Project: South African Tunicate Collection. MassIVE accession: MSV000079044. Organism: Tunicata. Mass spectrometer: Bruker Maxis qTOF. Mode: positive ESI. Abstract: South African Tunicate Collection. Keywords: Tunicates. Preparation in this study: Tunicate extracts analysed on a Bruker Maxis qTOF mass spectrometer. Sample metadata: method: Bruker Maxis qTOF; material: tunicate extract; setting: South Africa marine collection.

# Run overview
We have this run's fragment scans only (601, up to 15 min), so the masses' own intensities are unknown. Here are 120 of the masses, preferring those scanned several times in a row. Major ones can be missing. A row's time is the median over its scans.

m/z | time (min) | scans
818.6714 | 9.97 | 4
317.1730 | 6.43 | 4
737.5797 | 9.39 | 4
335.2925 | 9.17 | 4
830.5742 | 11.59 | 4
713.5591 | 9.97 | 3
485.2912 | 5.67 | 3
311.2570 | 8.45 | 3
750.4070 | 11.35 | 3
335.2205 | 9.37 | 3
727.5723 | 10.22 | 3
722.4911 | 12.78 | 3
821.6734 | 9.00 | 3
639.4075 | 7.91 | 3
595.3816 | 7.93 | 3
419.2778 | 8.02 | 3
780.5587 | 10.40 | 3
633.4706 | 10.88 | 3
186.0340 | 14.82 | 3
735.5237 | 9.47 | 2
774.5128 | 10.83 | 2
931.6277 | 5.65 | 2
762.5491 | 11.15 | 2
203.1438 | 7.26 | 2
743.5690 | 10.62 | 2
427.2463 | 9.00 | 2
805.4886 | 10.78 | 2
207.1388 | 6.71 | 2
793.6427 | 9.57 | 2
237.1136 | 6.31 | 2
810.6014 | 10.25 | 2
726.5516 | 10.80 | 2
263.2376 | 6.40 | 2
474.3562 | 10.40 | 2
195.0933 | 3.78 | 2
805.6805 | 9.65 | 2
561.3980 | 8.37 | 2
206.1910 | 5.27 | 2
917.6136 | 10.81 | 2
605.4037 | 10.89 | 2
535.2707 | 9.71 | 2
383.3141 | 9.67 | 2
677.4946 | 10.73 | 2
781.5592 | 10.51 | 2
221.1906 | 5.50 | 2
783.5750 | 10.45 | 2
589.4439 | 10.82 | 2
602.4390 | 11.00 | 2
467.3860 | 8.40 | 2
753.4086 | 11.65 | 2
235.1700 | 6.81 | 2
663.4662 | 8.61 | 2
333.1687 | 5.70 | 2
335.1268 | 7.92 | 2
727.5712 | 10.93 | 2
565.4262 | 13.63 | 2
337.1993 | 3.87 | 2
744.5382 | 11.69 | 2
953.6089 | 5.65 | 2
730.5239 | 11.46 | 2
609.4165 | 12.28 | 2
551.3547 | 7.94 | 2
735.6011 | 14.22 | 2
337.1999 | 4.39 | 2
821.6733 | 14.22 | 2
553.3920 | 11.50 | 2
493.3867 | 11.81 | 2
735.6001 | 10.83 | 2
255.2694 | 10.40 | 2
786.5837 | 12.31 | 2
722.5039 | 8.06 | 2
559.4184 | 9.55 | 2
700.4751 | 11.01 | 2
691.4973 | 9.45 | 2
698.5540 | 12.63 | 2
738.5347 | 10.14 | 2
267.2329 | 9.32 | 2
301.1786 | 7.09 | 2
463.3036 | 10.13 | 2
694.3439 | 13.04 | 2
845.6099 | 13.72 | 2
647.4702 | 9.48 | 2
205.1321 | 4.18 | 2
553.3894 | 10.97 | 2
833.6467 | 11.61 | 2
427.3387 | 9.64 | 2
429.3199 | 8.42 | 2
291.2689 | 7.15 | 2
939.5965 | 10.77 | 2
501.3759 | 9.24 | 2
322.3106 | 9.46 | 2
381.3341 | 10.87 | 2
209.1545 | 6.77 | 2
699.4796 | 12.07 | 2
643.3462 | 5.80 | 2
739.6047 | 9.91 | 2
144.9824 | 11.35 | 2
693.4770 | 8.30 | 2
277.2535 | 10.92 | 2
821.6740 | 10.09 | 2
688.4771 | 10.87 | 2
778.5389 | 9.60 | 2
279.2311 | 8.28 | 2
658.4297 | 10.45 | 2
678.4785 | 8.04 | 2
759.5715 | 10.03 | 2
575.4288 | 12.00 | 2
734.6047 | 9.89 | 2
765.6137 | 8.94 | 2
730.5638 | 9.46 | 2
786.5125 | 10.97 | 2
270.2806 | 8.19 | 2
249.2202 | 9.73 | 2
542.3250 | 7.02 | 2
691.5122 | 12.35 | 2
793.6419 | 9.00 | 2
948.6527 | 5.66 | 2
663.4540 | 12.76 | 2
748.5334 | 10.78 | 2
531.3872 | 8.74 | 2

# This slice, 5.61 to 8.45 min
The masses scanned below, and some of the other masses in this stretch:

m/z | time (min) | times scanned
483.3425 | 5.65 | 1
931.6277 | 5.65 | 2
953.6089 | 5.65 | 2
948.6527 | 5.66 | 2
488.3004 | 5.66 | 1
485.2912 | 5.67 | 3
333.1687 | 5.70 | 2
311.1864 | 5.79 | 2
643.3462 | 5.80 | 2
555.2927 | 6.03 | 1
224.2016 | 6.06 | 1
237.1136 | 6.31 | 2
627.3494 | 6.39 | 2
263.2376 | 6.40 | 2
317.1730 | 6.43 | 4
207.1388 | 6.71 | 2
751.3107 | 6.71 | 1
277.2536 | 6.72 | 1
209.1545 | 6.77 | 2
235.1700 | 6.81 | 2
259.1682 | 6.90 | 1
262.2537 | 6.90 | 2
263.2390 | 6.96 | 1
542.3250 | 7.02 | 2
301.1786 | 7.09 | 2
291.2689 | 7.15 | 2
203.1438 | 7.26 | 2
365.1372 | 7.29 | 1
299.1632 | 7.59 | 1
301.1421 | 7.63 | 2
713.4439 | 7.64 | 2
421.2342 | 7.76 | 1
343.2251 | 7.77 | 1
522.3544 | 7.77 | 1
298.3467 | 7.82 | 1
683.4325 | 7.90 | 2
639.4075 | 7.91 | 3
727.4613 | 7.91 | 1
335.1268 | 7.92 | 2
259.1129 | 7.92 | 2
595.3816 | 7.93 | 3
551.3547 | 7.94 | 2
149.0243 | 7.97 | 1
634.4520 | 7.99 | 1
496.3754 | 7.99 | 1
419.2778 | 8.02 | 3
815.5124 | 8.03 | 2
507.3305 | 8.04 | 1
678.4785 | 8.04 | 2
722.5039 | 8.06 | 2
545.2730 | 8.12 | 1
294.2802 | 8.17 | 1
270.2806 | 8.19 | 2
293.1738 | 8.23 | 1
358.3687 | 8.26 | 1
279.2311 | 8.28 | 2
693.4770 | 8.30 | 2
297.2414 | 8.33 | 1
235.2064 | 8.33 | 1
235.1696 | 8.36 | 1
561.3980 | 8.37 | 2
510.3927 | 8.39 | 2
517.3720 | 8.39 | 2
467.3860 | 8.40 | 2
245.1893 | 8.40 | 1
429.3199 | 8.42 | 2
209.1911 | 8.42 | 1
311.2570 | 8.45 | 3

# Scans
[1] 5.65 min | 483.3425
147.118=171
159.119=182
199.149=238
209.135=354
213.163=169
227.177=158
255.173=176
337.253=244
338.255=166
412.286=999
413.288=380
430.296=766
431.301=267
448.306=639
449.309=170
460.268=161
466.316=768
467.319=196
[M+NH4]+ of C26H43NO6: glycocholic acid, CC(CCC(=O)NCC(=O)O)C1CCC2C3C(O)CC4CC(O)CCC4(C)C3CC(O)C12C, or an isomer much like it.
Ranked candidates for C26H43NO6 [M+NH4]+: glycocholic acid, CC(CCC(=O)NCC(=O)O)C1CCC2C3C(O)CC4CC(O)CCC4(C)C3CC(O)C12C (0.44); CC(CCC(=O)NCC(=O)O)C1CCC2C3(O)CCC4CC(O)CCC4(C)C3CC(O)C12C (0.07); CC(CCC(=O)NCC(=O)O)C1CCC2C3CC(O)C4CC(O)CCC4(C)C3CC(O)C12C (0.04); something else (0.45)

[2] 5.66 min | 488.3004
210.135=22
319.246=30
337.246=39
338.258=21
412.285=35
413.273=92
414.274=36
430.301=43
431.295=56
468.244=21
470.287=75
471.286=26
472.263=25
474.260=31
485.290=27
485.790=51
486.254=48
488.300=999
Comes out with scan 1, and together they fit one molecule, C26H43NO6, as [M+NH4]+ there and [M+Na]+ here. Tentatively glycocholic acid, CC(CCC(=O)NCC(=O)O)C1CCC2C3C(O)CC4CC(O)CCC4(C)C3CC(O)C12C or a related isomer (C26H43NO6, [M+Na]+).

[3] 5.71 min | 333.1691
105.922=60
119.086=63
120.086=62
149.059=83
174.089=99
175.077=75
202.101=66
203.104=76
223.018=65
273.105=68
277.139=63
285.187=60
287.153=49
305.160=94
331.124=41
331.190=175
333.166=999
Ion formula probably C17H26NaO5+. A better scan would help confirm this.

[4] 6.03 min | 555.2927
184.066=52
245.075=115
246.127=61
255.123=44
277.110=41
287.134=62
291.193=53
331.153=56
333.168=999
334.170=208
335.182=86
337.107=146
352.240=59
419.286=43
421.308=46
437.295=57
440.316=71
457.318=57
Ion formula probably C30H44NaO8+.

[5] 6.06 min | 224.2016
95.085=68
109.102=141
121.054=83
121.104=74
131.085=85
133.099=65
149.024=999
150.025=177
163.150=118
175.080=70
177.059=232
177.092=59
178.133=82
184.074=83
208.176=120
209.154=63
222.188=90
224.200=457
Low-mass fragments fit 163.150 C12H19+, 109.102 C8H13+. No formula scored well. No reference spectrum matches.

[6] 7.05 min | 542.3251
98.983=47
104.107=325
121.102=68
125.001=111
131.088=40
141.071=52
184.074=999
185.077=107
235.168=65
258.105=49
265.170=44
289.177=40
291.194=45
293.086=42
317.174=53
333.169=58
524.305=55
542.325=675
lysophosphatidylcholine; LPC 20:5; C28H48NO7P; [M+H]+. The chain is known only by its carbons and double bonds.

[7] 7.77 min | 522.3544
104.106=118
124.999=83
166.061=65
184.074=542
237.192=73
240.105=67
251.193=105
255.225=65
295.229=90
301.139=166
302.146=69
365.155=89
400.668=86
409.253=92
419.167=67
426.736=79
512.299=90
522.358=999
LPC 18:1, C26H52NO7P, [M+H]+; lysophosphatidylcholine by its class-specific fragments.

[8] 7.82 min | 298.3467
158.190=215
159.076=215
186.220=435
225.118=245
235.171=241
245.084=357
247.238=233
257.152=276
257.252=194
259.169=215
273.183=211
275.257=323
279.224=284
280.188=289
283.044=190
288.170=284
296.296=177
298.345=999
The ion is C20H44N+. Some main peaks are unassigned, so the spectrum may be mixed.

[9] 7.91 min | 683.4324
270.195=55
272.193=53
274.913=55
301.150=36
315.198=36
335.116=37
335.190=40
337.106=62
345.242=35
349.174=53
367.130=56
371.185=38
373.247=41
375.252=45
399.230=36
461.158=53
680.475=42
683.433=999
Ion formula probably C35H64NaO11+. This ion alone may not settle the call.

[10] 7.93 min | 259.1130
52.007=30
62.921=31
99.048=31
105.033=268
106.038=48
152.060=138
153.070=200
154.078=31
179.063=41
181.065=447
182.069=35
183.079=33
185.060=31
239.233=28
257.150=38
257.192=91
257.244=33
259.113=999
Assigned product ions: 181.065 C13H9O+, 153.070 C12H9+, 105.033 C7H5O+. Likely formula C19H14O ([M+H]+, ion C19H15O+). Likely class: Benzene and substituted derivatives.
Ranked candidates for C19H14O [M+H]+: O=C(c1ccccc1)c1ccc(-c2ccccc2)cc1 (0.42); O=C(c1ccccc1)c1ccc2c3c(cccc13)CC2 (0.03); something else (0.55)

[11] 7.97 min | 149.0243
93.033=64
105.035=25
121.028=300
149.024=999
The ion is C8H5O3+.

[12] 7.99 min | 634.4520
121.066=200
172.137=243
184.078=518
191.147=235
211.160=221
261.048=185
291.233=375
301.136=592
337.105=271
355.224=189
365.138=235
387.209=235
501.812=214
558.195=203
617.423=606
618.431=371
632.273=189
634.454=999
Ion formula probably C33H64NO10+. A better scan would help confirm this.

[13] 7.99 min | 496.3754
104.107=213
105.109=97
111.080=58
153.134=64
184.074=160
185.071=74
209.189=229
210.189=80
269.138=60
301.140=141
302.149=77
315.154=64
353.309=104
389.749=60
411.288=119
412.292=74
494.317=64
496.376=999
Fragments: 411.288 C20H44O6P+, 209.189 C14H25O+, 184.074 C5H15NO4P+, 104.107 C5H14NO+. Likely formula C25H54NO6P ([M+H]+, ion C25H55NO6P+).

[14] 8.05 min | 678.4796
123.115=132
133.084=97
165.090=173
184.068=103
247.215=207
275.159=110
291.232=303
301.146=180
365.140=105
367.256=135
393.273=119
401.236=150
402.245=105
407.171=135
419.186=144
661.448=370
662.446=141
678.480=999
Ion formula probably C35H68NO11+. A better scan would help confirm this.

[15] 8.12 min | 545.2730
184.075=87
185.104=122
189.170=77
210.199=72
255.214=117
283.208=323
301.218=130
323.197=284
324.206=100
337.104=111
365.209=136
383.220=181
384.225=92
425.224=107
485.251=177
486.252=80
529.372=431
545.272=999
Losses from the precursor: C2H4O2 to 485.251, C6H10O5 to 383.220, C6H12O6 to 365.209. Ion formula probably C28H42NaO9+.

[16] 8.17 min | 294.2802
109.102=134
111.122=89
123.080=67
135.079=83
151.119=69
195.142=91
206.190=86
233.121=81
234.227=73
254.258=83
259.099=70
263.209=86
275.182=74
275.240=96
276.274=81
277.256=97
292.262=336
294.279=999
Losses from the precursor: NH3 to 277.256. Fragment formulas: 206.190 C14H24N+, 123.080 C8H11O+, 109.102 C8H13+. Ion formula probably C19H36NO+.

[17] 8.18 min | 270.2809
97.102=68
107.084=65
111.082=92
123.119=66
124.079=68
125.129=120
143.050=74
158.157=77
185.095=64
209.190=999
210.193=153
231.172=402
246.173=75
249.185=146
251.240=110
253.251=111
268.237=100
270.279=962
The ion is C17H36NO+. A better scan would help confirm this. Some main peaks are unassigned, so the spectrum may be mixed.

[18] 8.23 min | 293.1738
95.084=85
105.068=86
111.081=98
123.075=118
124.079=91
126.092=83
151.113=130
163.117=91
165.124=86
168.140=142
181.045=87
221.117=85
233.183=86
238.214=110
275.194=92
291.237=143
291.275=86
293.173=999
Ion formula probably C17H25O4+. A better scan would help confirm this.

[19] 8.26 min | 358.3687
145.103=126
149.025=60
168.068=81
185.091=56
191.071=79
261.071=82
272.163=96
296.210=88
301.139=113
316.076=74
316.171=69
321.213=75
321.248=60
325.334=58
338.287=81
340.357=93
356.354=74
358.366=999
Losses from the precursor: H2O to 340.357. The ion is C22H48NO2+. A better scan would help confirm this.

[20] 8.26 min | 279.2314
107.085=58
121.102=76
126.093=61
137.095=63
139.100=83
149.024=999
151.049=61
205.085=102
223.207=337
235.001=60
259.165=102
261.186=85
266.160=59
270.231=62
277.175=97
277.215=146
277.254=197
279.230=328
Ion formula probably C18H31O2+. Some main peaks are unassigned, so the spectrum may be mixed.

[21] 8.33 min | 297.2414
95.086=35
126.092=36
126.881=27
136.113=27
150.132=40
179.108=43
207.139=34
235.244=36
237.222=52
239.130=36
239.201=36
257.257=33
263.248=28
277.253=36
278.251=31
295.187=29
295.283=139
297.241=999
Losses from the precursor: C2H4O2 to 237.222. Low-mass fragments fit 95.086 C7H11+. No formula scored well. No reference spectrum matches.

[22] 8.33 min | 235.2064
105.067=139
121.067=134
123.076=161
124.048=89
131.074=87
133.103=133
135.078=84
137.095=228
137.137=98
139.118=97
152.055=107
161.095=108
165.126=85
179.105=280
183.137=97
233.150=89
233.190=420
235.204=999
Ion formula probably C16H27O+.

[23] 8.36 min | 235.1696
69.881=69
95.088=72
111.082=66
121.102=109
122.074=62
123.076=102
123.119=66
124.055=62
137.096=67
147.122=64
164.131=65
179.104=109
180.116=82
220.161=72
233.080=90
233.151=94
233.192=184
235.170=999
Ion formula probably C15H23O2+.

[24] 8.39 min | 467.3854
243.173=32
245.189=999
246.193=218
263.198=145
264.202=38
Ion formula probably C30H52NaO2+.

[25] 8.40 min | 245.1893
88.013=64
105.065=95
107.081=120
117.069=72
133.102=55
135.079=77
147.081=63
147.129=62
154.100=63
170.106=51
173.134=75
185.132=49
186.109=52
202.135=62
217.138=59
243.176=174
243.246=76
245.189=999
The ion is C17H25O+.

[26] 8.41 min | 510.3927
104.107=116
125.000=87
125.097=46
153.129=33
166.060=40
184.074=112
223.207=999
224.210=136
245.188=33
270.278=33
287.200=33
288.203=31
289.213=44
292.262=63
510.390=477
A weak lead: LPC O-18:0, C26H56NO6P, [M+H]+.

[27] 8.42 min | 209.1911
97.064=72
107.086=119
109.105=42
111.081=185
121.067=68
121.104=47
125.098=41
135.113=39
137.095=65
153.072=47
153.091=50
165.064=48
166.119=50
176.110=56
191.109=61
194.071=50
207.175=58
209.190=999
The ion is C14H25O+. A better scan would help confirm this.

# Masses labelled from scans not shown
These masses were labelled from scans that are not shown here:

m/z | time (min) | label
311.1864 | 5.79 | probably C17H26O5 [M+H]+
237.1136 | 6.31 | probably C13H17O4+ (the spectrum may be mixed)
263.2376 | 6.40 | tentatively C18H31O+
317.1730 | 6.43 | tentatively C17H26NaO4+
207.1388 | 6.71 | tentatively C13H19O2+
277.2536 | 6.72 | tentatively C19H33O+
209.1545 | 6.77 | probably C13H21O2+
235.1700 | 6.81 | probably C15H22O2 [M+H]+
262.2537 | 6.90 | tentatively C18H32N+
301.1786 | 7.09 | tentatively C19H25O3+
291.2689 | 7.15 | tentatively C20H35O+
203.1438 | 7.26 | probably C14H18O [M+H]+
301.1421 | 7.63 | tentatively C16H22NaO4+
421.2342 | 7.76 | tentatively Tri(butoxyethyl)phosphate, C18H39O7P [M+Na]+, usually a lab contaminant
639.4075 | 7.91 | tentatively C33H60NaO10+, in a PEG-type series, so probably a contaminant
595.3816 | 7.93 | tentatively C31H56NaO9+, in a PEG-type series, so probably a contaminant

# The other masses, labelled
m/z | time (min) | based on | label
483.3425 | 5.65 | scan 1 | glycocholic acid or an isomer, C26H43NO6 [M+NH4]+
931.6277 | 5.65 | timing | probably [2M+H]+ of the molecule that gives 483.3425 (glycocholic acid or an isomer)
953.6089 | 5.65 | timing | probably [2M+Na]+ of the molecule that gives 483.3425 (glycocholic acid or an isomer)
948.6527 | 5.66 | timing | probably [2M+NH4]+ of the molecule that gives 483.3425 (glycocholic acid or an isomer)
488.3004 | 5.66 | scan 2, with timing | probably [M+Na]+ of the molecule that gives 483.3425 (glycocholic acid or an isomer)
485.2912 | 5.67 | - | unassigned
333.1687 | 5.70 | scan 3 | tentatively C17H26NaO5+
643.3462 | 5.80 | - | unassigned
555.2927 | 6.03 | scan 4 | tentatively C30H44NaO8+
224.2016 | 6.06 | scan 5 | unassigned
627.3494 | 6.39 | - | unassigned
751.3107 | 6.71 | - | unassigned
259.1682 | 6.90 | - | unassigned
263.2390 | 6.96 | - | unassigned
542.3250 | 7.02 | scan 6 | LPC 20:5, C28H48NO7P [M+H]+
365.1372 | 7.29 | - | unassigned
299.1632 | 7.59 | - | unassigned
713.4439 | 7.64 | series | likely a PEG-type polymer or detergent, one of a series 44.026 Da apart in neutral mass
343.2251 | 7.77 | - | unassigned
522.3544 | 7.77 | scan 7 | LPC 18:1, C26H52NO7P [M+H]+
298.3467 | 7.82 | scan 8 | probably C20H44N+ (the spectrum may be mixed)
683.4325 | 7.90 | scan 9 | tentatively C35H64NaO11+, in a PEG-type series, so probably a contaminant
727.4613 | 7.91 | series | likely a PEG-type polymer or detergent, one of a series 44.026 Da apart in neutral mass
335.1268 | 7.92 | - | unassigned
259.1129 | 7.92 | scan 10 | probably C19H14O [M+H]+
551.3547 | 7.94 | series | likely a PEG-type polymer or detergent, one of a series 44.026 Da apart in neutral mass
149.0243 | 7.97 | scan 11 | C8H5O3+
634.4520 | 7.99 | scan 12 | tentatively C33H64NO10+
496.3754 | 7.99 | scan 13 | probably C25H54NO6P [M+H]+
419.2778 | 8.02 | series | likely a PEG-type polymer or detergent, one of a series 44.026 Da apart in neutral mass
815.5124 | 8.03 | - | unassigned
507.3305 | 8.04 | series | likely a PEG-type polymer or detergent, one of a series 44.026 Da apart in neutral mass
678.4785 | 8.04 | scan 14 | tentatively C35H68NO11+
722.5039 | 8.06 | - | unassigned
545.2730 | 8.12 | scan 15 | tentatively C28H42NaO9+
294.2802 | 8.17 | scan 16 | tentatively C19H36NO+
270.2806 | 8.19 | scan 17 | probably C17H36NO+ (the spectrum may be mixed)
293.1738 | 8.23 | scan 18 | tentatively C17H25O4+
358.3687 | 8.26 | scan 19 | probably C22H48NO2+
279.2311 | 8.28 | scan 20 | tentatively C18H31O2+ (the spectrum may be mixed)
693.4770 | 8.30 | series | likely a PEG-type polymer or detergent, one of a series 44.026 Da apart in neutral mass
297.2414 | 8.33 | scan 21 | unassigned
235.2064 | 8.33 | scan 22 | tentatively C16H27O+
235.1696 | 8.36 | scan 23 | tentatively C15H23O2+
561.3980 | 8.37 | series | likely a PEG-type polymer or detergent, one of a series 44.026 Da apart in neutral mass
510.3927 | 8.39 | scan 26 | tentatively LPC O-18:0, C26H56NO6P [M+H]+
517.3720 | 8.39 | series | likely a PEG-type polymer or detergent, one of a series 44.026 Da apart in neutral mass
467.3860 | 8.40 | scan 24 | tentatively C30H52NaO2+
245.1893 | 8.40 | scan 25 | probably C17H25O+
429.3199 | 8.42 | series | likely a PEG-type polymer or detergent, one of a series 44.026 Da apart in neutral mass
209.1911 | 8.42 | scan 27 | probably C14H25O+
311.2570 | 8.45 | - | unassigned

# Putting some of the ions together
- At 5.65 min, 5 masses probably come from one molecule, glycocholic acid or an isomer (C26H43NO6): 483.3425 [M+NH4]+, 488.3004 [M+Na]+, 931.6277 [2M+H]+, 953.6089 [2M+Na]+ and 948.6527 [2M+NH4]+.